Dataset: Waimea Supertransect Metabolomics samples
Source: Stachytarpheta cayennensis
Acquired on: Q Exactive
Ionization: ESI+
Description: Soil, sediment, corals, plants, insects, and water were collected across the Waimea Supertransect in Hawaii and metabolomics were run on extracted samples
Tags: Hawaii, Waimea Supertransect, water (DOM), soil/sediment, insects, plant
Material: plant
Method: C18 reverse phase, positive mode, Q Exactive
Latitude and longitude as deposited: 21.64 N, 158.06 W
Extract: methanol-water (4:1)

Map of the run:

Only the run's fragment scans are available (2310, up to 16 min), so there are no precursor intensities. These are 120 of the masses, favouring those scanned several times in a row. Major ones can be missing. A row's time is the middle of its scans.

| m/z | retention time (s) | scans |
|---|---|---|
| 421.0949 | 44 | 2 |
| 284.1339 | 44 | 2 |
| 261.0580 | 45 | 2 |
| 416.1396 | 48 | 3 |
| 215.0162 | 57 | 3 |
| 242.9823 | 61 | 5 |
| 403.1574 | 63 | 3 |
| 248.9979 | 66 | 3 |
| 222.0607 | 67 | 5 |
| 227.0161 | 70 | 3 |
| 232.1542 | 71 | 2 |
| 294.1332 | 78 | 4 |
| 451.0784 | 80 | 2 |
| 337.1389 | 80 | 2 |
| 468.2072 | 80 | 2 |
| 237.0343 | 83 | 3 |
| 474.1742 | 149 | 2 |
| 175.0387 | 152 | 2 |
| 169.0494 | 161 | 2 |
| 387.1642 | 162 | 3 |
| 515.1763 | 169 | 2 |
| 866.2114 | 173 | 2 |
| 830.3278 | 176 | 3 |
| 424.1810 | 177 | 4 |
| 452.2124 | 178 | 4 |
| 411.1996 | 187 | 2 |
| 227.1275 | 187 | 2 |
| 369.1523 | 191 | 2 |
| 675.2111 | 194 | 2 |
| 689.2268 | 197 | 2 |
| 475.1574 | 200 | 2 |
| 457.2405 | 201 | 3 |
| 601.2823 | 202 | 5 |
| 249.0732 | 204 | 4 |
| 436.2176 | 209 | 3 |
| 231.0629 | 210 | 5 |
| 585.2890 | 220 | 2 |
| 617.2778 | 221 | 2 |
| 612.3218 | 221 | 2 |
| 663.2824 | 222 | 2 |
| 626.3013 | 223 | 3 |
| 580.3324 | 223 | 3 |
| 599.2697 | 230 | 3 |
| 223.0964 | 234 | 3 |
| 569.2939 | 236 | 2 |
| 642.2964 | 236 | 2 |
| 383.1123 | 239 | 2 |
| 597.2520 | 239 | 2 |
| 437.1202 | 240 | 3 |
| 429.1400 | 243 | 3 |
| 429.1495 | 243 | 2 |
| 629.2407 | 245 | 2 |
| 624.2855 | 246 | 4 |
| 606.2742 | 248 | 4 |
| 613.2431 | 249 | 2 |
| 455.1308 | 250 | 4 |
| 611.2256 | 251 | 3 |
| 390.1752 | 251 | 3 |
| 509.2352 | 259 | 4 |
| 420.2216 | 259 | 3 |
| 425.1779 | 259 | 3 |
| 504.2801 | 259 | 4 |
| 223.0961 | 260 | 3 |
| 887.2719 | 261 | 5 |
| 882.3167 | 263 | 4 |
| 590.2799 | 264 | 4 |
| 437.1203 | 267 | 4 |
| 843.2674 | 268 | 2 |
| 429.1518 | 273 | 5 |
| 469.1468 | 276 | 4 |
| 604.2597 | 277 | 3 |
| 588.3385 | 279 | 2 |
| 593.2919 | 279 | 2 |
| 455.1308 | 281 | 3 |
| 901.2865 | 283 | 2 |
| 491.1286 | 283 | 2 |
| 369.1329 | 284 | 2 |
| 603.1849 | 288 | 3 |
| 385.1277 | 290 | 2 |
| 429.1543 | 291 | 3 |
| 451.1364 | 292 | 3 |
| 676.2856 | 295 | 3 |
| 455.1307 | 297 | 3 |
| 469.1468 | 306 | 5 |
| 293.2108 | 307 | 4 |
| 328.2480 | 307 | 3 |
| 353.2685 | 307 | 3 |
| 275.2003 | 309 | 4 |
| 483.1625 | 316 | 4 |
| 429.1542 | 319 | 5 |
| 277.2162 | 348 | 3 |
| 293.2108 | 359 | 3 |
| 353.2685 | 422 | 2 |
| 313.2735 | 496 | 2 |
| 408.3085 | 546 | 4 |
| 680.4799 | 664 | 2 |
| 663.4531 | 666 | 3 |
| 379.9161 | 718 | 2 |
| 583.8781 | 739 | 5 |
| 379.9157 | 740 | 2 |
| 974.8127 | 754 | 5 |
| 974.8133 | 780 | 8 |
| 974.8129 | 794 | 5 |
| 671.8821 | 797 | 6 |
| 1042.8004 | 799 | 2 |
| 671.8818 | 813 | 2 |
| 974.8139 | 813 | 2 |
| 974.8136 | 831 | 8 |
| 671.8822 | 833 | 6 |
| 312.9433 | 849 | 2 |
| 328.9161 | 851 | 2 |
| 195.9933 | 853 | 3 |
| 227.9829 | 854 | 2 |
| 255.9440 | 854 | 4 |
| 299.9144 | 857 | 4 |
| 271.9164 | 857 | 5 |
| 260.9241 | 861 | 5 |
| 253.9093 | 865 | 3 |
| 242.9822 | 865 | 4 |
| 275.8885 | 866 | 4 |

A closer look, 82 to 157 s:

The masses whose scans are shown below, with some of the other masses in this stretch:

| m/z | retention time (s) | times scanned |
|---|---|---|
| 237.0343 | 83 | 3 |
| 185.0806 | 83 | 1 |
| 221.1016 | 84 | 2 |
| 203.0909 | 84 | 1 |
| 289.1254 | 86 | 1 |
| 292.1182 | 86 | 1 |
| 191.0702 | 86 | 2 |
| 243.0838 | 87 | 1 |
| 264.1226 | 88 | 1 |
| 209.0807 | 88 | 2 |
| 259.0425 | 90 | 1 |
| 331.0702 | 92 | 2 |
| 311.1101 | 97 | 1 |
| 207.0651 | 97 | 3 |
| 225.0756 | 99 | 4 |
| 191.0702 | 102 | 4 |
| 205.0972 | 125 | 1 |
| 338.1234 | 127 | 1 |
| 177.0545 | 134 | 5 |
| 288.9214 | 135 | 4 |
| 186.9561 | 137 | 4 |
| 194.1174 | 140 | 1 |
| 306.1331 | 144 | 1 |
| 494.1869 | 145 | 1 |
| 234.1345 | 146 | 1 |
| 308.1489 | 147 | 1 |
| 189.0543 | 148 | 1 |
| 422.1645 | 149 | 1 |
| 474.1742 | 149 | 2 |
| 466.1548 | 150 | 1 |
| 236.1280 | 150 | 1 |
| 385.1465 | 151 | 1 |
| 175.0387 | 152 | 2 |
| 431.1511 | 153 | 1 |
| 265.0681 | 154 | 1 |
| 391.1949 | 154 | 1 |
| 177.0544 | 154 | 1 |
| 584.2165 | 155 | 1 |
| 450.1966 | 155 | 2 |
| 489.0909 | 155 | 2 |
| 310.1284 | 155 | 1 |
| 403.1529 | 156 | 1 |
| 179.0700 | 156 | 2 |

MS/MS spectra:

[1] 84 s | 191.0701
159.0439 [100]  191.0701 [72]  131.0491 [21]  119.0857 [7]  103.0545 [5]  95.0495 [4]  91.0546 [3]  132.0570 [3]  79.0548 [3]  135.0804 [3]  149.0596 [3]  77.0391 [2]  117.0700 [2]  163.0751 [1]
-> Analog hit: Sinapyl alcohol | COc1cc(C=CCO)cc(OC)c1O | [M+H-H2O]+ | delta -2.0157 | -H2. That gives C11H11O3+. The formula is firmer than the structure.
Peaks:
  m/z 191.0701 C11H11O3+ (precursor)
  m/z 163.0751 C10H11O2+ (CO lost)
  m/z 159.0439 C10H7O2+ (CH4O lost)
  m/z 149.0596 C9H9O2+ (C2H2O lost)
  m/z 135.0804 C9H11O+ (C2O2 lost)
  m/z 131.0491 C9H7O+ (C2H4O2 lost)
  m/z 119.0857 C9H11+ (C2O3 lost)
  m/z 117.0700 C9H9+ (C2H2O3 lost)
  m/z 103.0545 C8H7+ (C3H4O3 lost)
  m/z 95.0495 C6H7O+ (C5H4O2 lost)
  m/z 91.0546 C7H7+ (C4H4O3 lost)
  m/z 79.0548 C6H7+ (C5H4O3 lost)
  m/z 77.0391 C6H5+ (C5H6O3 lost)

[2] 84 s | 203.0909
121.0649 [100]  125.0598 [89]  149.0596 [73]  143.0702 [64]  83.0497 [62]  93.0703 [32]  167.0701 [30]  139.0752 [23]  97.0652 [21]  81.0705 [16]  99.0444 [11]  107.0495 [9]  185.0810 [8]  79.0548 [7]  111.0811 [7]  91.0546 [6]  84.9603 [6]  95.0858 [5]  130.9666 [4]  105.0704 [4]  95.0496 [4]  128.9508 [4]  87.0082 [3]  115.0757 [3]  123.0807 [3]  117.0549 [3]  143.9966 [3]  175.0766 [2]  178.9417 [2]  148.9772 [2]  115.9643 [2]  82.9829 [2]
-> The ion is C9H15O5+. Confidence 1.00.
Peaks:
  m/z 185.0810 C9H13O4+ (H2O lost)
  m/z 167.0701 C9H11O3+ (2 H2O lost)
  m/z 149.0596 C9H9O2+ (3 H2O lost)
  m/z 143.0702 C7H11O3+ (C2H4O2 lost)
  m/z 139.0752 C8H11O2+ (CH2O2 + H2O lost)
  m/z 125.0598 C7H9O2+ (C2H6O3 lost)
  m/z 121.0649 C8H9O+
  m/z 111.0811 C7H11O+ (C2H4O4 lost)
  m/z 107.0495 C7H7O+
  m/z 99.0444 C5H7O2+ (C4H8O3 lost)
  m/z 97.0652 C6H9O+ (C3H6O4 lost)
  m/z 95.0858 C7H11+ (C2H4O5 lost)
  m/z 93.0703 C7H9+ (C2H6O5 lost)
  m/z 91.0546 C7H7+
  m/z 83.0497 C5H7O+ (C4H8O4 lost)
  m/z 81.0705 C6H9+ (C3H6O5 lost)
  m/z 79.0548 C6H7+ (C3H8O5 lost)

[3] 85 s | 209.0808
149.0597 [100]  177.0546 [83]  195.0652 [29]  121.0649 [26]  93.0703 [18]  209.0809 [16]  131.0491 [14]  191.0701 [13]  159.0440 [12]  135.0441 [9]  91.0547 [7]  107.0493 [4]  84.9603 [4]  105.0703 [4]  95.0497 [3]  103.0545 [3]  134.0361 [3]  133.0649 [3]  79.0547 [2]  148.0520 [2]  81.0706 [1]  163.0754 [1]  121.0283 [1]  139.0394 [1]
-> The ion is C11H13O4+. Confidence 1.00.
Peaks:
  m/z 209.0809 C11H13O4+ (precursor)
  m/z 195.0652 C10H11O4+ (CH2 lost)
  m/z 191.0701 C11H11O3+ (H2O lost)
  m/z 177.0546 C10H9O3+ (CH4O lost)
  m/z 159.0440 C10H7O2+
  m/z 149.0597 C9H9O2+ (C2H4O2 lost)
  m/z 135.0441 C8H7O2+ (C3H6O2 lost)
  m/z 131.0491 C9H7O+ (C2H6O3 lost)
  m/z 121.0649 C8H9O+ (C3H4O3 lost)
  m/z 107.0493 C7H7O+ (C4H6O3 lost)
  m/z 93.0703 C7H9+ (C4H4O4 lost)
  m/z 91.0547 C7H7+ (C4H6O4 lost)

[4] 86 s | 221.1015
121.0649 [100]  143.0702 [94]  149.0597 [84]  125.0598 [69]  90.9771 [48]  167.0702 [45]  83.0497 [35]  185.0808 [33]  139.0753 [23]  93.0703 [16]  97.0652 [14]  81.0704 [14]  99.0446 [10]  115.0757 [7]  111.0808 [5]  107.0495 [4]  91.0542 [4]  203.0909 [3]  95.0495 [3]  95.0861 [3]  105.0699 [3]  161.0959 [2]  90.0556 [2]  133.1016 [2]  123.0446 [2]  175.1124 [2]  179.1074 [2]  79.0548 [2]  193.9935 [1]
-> Ion C9H17O6+, likely [M+H]+ of C9H16O6; structure open. Confidence 0.99.
Candidates for C9H16O6 [M+H]+, with the chance of each:
  3,7-dihydroxynonanedioic acid, O=C(O)CC(O)CCCC(O)CC(=O)O, p=19%
  3,5-dihydroxynonanedioic acid, O=C(O)CCCC(O)CC(O)CC(=O)O, p=17%
  none of these, p=64%
Peaks:
  m/z 185.0808 C9H13O4+ (2 H2O lost)
  m/z 167.0702 C9H11O3+ (3 H2O lost)
  m/z 149.0597 C9H9O2+
  m/z 143.0702 C7H11O3+ (C2H6O3 lost)
  m/z 139.0753 C8H11O2+
  m/z 125.0598 C7H9O2+
  m/z 121.0649 C8H9O+
  m/z 115.0757 C6H11O2+ (C3H6O4 lost)
  m/z 111.0808 C7H11O+ (C2H6O5 lost)
  m/z 99.0446 C5H7O2+ (C4H10O4 lost)
  m/z 97.0652 C6H9O+ (C3H8O5 lost)
  m/z 93.0703 C7H9+
  m/z 83.0497 C5H7O+ (C4H10O5 lost)
  m/z 81.0704 C6H9+ (C3H8O6 lost)

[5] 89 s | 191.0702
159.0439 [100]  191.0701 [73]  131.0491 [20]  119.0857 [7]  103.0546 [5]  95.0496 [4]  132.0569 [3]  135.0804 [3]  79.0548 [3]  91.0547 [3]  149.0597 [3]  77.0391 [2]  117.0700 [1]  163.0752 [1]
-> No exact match. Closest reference: Sinapyl alcohol, COc1cc(C=CCO)cc(OC)c1O ([M+H-H2O]+ 193.0859), shifted by -2.0157 (-H2). Ion formula C11H11O3+. The formula is firmer than the structure.
Peaks:
  m/z 191.0701 C11H11O3+ (precursor)
  m/z 163.0752 C10H11O2+ (CO lost)
  m/z 159.0439 C10H7O2+ (CH4O lost)
  m/z 149.0597 C9H9O2+ (C2H2O lost)
  m/z 135.0804 C9H11O+ (C2O2 lost)
  m/z 131.0491 C9H7O+ (C2H4O2 lost)
  m/z 119.0857 C9H11+ (C2O3 lost)
  m/z 117.0700 C9H9+ (C2H2O3 lost)
  m/z 103.0546 C8H7+ (C3H4O3 lost)
  m/z 95.0496 C6H7O+ (C5H4O2 lost)
  m/z 91.0547 C7H7+ (C4H4O3 lost)
  m/z 79.0548 C6H7+ (C5H4O3 lost)
  m/z 77.0391 C6H5+ (C5H6O3 lost)

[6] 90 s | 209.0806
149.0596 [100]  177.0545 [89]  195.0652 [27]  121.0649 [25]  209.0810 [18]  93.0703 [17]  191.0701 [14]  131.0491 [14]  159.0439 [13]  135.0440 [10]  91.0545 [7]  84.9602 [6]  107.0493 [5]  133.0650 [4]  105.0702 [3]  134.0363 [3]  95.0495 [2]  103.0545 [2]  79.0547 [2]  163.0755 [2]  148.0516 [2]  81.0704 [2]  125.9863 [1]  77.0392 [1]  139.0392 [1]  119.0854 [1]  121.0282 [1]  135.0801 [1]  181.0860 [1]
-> The ion is C11H13O4+. Confidence 1.00.
Peaks:
  m/z 209.0810 C11H13O4+ (precursor)
  m/z 195.0652 C10H11O4+ (CH2 lost)
  m/z 191.0701 C11H11O3+ (H2O lost)
  m/z 177.0545 C10H9O3+ (CH4O lost)
  m/z 159.0439 C10H7O2+
  m/z 149.0596 C9H9O2+ (C2H4O2 lost)
  m/z 135.0440 C8H7O2+ (C3H6O2 lost)
  m/z 131.0491 C9H7O+ (C2H6O3 lost)
  m/z 121.0649 C8H9O+ (C3H4O3 lost)
  m/z 107.0493 C7H7O+ (C4H6O3 lost)
  m/z 93.0703 C7H9+ (C4H4O4 lost)
  m/z 91.0545 C7H7+ (C4H6O4 lost)

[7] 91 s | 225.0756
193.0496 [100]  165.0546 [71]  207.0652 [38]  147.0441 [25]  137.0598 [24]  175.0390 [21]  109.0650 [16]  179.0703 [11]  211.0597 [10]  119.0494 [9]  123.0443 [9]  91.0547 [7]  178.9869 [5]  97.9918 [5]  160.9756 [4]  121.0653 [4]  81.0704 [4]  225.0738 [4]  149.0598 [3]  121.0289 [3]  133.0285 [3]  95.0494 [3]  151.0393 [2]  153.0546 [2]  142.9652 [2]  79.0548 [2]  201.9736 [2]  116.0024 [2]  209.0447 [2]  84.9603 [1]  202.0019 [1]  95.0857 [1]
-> Ion C11H13O5+, likely [M+H]+ of C11H12O5; structure open. Confidence 0.86.
Candidates for C11H12O5 [M+H]+, with the chance of each:
  COC1OC(=O)c2c(O)c(C)c(O)c(C)c21 (in silico), p=7%
  COC(=O)C1=COC2OCC34OC3CC1C24, p=6%
  COC(=O)c1c(C)cc(=O)c(O)c(O)c1C, p=4%
  none of these, p=83%
Peaks:
  m/z 225.0738 C11H13O5+ (precursor)
  m/z 211.0597 C10H11O5+ (CH2 lost)
  m/z 207.0652 C11H11O4+ (H2O lost)
  m/z 193.0496 C10H9O4+ (CH4O lost)
  m/z 179.0703 C10H11O3+ (CH2O2 lost)
  m/z 175.0390 C10H7O3+
  m/z 165.0546 C9H9O3+ (C2H4O2 lost)
  m/z 147.0441 C9H7O2+ (C2H6O3 lost)
  m/z 137.0598 C8H9O2+ (C3H4O3 lost)
  m/z 123.0443 C7H7O2+ (C4H6O3 lost)
  m/z 121.0653 C8H9O+ (C3H4O4 lost)
  m/z 119.0494 C8H7O+ (C3H6O4 lost)
  m/z 109.0650 C7H9O+ (C4H4O4 lost)
  m/z 91.0547 C7H7+ (C4H6O5 lost)
  m/z 81.0704 C6H9+ (C5H4O5 lost)

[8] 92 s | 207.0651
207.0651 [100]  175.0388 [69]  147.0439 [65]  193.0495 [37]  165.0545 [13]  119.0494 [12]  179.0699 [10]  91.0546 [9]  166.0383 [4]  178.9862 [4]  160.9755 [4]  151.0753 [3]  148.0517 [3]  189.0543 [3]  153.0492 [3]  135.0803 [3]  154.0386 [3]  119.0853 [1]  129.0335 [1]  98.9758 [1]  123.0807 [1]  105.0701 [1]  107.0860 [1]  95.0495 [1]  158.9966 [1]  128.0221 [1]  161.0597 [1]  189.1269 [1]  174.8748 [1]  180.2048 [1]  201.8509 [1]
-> The ion is C11H11O4+. Confidence 1.00.
Peaks:
  m/z 207.0651 C11H11O4+ (precursor)
  m/z 193.0495 C10H9O4+ (CH2 lost)
  m/z 189.0543 C11H9O3+ (H2O lost)
  m/z 179.0699 C10H11O3+ (CO lost)
  m/z 175.0388 C10H7O3+ (CH4O lost)
  m/z 165.0545 C9H9O3+ (C2H2O lost)
  m/z 151.0753 C9H11O2+ (C2O2 lost)
  m/z 147.0439 C9H7O2+ (C2H4O2 lost)
  m/z 135.0803 C9H11O+ (C2O3 lost)
  m/z 119.0494 C8H7O+ (C3H4O3 lost)
  m/z 91.0546 C7H7+ (C4H4O4 lost)

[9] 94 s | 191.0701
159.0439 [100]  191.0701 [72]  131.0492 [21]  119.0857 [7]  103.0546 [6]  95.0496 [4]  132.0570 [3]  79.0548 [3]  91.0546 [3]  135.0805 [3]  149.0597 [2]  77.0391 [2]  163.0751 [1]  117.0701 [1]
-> Level 3: related to the [M+H-H2O]+ ion of Sinapyl alcohol, COc1cc(C=CCO)cc(OC)c1O, with -H2 (-2.0157 Da). That gives C11H11O3+. Treat the relationship as a lead only.
Peaks:
  m/z 191.0701 C11H11O3+ (precursor)
  m/z 163.0751 C10H11O2+ (CO lost)
  m/z 159.0439 C10H7O2+ (CH4O lost)
  m/z 149.0597 C9H9O2+ (C2H2O lost)
  m/z 135.0805 C9H11O+ (C2O2 lost)
  m/z 131.0492 C9H7O+ (C2H4O2 lost)
  m/z 119.0857 C9H11+ (C2O3 lost)
  m/z 117.0701 C9H9+ (C2H2O3 lost)
  m/z 103.0546 C8H7+ (C3H4O3 lost)
  m/z 95.0496 C6H7O+ (C5H4O2 lost)
  m/z 91.0546 C7H7+ (C4H4O3 lost)
  m/z 79.0548 C6H7+ (C5H4O3 lost)
  m/z 77.0391 C6H5+ (C5H6O3 lost)

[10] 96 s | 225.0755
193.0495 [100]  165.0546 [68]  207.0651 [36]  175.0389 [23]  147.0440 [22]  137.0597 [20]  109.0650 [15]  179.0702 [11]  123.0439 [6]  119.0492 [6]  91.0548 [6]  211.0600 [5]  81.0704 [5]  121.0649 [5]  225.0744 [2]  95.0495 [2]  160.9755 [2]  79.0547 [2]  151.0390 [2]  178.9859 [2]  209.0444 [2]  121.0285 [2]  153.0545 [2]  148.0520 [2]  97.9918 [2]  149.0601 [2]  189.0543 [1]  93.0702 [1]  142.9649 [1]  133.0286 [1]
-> The ion is C11H13O5+. Confidence 1.00.
Peaks:
  m/z 225.0744 C11H13O5+ (precursor)
  m/z 211.0600 C10H11O5+ (CH2 lost)
  m/z 207.0651 C11H11O4+ (H2O lost)
  m/z 193.0495 C10H9O4+ (CH4O lost)
  m/z 179.0702 C10H11O3+ (CH2O2 lost)
  m/z 175.0389 C10H7O3+
  m/z 165.0546 C9H9O3+ (C2H4O2 lost)
  m/z 147.0440 C9H7O2+ (C2H6O3 lost)
  m/z 137.0597 C8H9O2+ (C3H4O3 lost)
  m/z 123.0439 C7H7O2+ (C4H6O3 lost)
  m/z 121.0649 C8H9O+ (C3H4O4 lost)
  m/z 119.0492 C8H7O+ (C3H6O4 lost)
  m/z 109.0650 C7H9O+ (C4H4O4 lost)
  m/z 91.0548 C7H7+ (C4H6O5 lost)
  m/z 81.0704 C6H9+ (C5H4O5 lost)

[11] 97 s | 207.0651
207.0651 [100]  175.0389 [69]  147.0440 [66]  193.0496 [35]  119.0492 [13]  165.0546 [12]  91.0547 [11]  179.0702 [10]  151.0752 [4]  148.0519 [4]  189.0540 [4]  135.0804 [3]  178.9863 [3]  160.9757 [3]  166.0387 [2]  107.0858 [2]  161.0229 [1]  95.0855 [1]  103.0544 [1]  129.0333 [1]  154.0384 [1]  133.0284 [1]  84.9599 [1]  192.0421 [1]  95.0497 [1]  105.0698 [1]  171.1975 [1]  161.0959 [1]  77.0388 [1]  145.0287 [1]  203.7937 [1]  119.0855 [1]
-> The ion is C11H11O4+. Confidence 1.00.
Peaks:
  m/z 207.0651 C11H11O4+ (precursor)
  m/z 193.0496 C10H9O4+ (CH2 lost)
  m/z 189.0540 C11H9O3+ (H2O lost)
  m/z 179.0702 C10H11O3+ (CO lost)
  m/z 175.0389 C10H7O3+ (CH4O lost)
  m/z 165.0546 C9H9O3+ (C2H2O lost)
  m/z 151.0752 C9H11O2+ (C2O2 lost)
  m/z 147.0440 C9H7O2+ (C2H4O2 lost)
  m/z 135.0804 C9H11O+ (C2O3 lost)
  m/z 119.0492 C8H7O+ (C3H4O3 lost)
  m/z 91.0547 C7H7+ (C4H4O4 lost)

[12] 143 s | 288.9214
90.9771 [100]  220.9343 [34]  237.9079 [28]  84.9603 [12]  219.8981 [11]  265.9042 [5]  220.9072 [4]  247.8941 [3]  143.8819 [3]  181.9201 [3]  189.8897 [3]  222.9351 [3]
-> Reads as inorganic or metal-containing ion. Confidence 0.80.

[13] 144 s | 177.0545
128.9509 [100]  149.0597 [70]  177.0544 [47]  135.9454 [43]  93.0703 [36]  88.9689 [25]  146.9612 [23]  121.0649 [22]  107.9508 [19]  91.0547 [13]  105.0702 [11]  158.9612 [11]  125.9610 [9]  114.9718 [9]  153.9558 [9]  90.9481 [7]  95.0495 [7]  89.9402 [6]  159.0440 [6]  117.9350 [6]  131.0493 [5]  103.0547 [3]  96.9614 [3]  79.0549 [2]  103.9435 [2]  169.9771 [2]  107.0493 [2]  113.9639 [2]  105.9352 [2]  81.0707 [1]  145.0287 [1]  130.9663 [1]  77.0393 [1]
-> Best ion formula, uncertain: C10H9O3+. Possibly formed in the source. Some main peaks are unassigned, so the spectrum may be mixed.

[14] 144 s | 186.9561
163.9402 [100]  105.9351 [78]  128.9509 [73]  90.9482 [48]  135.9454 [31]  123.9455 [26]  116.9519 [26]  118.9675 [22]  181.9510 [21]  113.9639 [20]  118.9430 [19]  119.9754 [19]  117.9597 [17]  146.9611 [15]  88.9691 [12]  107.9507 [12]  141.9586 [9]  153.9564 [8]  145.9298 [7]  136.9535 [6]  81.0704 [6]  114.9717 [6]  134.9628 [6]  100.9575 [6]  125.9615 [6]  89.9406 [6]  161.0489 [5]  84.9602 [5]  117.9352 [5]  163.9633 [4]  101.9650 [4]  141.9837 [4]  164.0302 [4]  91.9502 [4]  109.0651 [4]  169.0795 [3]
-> Reads as inorganic or metal-containing ion. Confidence 0.80.

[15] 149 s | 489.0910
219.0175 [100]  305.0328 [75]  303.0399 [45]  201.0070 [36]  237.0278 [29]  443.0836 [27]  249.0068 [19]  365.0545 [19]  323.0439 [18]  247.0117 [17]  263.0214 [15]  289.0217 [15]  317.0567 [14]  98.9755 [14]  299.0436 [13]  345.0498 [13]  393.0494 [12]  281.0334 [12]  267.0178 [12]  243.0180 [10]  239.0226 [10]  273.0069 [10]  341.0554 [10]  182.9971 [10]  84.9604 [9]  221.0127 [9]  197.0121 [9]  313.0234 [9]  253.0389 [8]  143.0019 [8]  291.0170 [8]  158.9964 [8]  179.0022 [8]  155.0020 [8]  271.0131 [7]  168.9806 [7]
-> Reads as metal adduct ion. Confidence 0.58.

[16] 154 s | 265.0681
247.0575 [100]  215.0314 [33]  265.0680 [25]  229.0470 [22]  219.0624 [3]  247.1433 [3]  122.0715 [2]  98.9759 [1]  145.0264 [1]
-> Best ion formula, uncertain: C11H14NaO6+. Confidence 0.68.
Candidates for C11H14O6 [M+Na]+, with the chance of each:
  COC(=O)C1=COC(O)C2C(CO)=CCC12O (in silico), p=11%
  COC(=O)C1=COC(O)=C2C(C)(O)CCC12O, p=6%
  COC(=O)C1=COC(O)C2C(C)=CC(O)C12O, p=6%
  COC(=O)C1=COC(O)C2C1C=CC2(O)CO, p=5%
  none of these, p=72%
Peaks:
  m/z 265.0680 C11H14NaO6+ (precursor)
  m/z 247.0575 C11H12NaO5+ (H2O lost)

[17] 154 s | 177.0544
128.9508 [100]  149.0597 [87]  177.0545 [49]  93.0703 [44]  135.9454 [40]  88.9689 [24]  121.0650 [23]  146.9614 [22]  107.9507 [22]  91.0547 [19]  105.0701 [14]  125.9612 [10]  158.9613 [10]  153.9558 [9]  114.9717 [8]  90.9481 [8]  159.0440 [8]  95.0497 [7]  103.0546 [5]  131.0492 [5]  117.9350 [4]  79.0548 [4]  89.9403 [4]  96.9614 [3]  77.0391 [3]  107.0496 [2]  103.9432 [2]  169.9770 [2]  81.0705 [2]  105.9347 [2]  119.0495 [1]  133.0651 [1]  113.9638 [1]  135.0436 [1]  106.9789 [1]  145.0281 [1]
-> Best ion formula, uncertain: C10H9O3+.

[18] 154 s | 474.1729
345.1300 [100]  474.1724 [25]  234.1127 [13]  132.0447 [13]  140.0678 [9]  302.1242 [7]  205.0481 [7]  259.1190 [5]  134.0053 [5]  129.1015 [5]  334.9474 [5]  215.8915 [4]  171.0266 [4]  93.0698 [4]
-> Tentatively Folinic acid, Nc1nc(=O)c2c([nH]1)NCC(CNc1ccc(C(=O)NC(CCC(=O)O)C(=O)O)cc1)N2C=O (C20H23N7O7, [M+H]+). Confidence 0.55.
Candidates for C20H23N7O7 [M+H]+, with the chance of each:
  Folinic acid, Nc1nc(=O)c2c([nH]1)NCC(CNc1ccc(C(=O)NC(CCC(=O)O)C(=O)O)cc1)N2C=O, p=55%
  CN1C(=O)c2nc(N)nc(=O)n2CC1CNc1ccc(C(=O)NC(CCC(=O)O)C(=O)O)cc1, p=15%
  10-Formyltetrahydrofolate, Nc1nc2c(c(=O)[nH]1)NC(CN(C=O)c1ccc(C(=O)NC(CCC(=O)O)C(=O)O)cc1)CN2, p=5%
  Nc1nc(O)c2c(n1)NC(CNc1ccc(C(=O)NC(CCC(=O)O)C(=O)O)cc1)CN2C=O, p=5%
  none of these, p=20%
Peaks:
  m/z 474.1724 C20H24N7O7+ (precursor)
  m/z 345.1300 C15H17N6O4+ (C5H7NO3 lost)
  m/z 259.1190 C13H15N4O2+
  m/z 234.1127 C13H16NO3+
  m/z 132.0447 C8H6NO+
  m/z 129.1015 C6H13N2O+

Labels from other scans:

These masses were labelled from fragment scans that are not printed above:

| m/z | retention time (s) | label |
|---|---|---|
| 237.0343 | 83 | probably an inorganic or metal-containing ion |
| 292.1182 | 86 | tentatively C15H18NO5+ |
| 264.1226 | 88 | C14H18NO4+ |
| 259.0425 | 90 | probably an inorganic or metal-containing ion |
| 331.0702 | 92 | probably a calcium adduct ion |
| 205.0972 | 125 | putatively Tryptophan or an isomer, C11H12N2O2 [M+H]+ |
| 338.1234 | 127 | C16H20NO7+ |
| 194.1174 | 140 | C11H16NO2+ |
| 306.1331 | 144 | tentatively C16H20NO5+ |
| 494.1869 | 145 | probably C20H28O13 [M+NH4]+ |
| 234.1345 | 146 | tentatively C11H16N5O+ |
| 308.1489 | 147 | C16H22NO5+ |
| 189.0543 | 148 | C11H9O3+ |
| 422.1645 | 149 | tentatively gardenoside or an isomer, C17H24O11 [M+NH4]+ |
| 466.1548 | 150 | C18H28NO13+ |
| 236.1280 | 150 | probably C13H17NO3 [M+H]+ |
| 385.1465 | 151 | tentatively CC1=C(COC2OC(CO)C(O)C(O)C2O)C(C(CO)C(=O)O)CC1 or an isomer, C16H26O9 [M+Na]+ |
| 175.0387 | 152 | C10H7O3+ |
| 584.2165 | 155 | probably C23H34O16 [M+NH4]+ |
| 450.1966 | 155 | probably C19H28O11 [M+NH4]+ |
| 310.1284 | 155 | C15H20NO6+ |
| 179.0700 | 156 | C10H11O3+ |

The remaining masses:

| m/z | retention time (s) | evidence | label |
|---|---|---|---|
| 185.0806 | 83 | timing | probably [M+H-2H2O]+ of the molecule that gives 221.1016 (C9H16O6) |
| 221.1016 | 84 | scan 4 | probably C9H16O6 [M+H]+ |
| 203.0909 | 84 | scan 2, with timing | probably [M+H-H2O]+ of the molecule that gives 221.1016 (C9H16O6) |
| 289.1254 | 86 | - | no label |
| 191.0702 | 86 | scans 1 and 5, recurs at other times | C11H11O3+ (perhaps background, or a peak's tail) |
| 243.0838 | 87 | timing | probably [M+Na]+ of the molecule that gives 221.1016 (C9H16O6) |
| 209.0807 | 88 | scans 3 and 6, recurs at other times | C11H13O4+ (perhaps background, or a peak's tail) |
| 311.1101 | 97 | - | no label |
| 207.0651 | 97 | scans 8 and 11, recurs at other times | C11H11O4+ (perhaps background, or a peak's tail) |
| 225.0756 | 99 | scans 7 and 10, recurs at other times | probably C11H12O5 [M+H]+ (perhaps background, or a peak's tail) |
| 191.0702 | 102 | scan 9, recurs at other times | C11H11O3+ (perhaps background, or a peak's tail) |
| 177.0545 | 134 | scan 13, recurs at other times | tentatively C10H9O3+ (the spectrum may be mixed) (perhaps background, or a peak's tail) |
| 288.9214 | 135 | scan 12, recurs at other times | probably an inorganic or metal-containing ion (perhaps background, or a peak's tail) |
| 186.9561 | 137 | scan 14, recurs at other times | probably an inorganic or metal-containing ion (perhaps background, or a peak's tail) |
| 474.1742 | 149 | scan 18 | tentatively Folinic acid, C20H23N7O7 [M+H]+ |
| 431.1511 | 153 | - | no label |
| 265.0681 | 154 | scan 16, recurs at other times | tentatively C11H14NaO6+ (perhaps background, or a peak's tail) |
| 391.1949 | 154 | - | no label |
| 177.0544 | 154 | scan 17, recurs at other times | tentatively C10H9O3+ (perhaps background, or a peak's tail) |
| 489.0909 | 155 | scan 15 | probably a metal adduct ion |
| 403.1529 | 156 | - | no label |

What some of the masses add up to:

- At 84 s, 4 masses probably come from one molecule, C9H16O6: 221.1016 [M+H]+, 243.0838 [M+Na]+, 203.0909 [M+H-H2O]+ and 185.0806 [M+H-2H2O]+.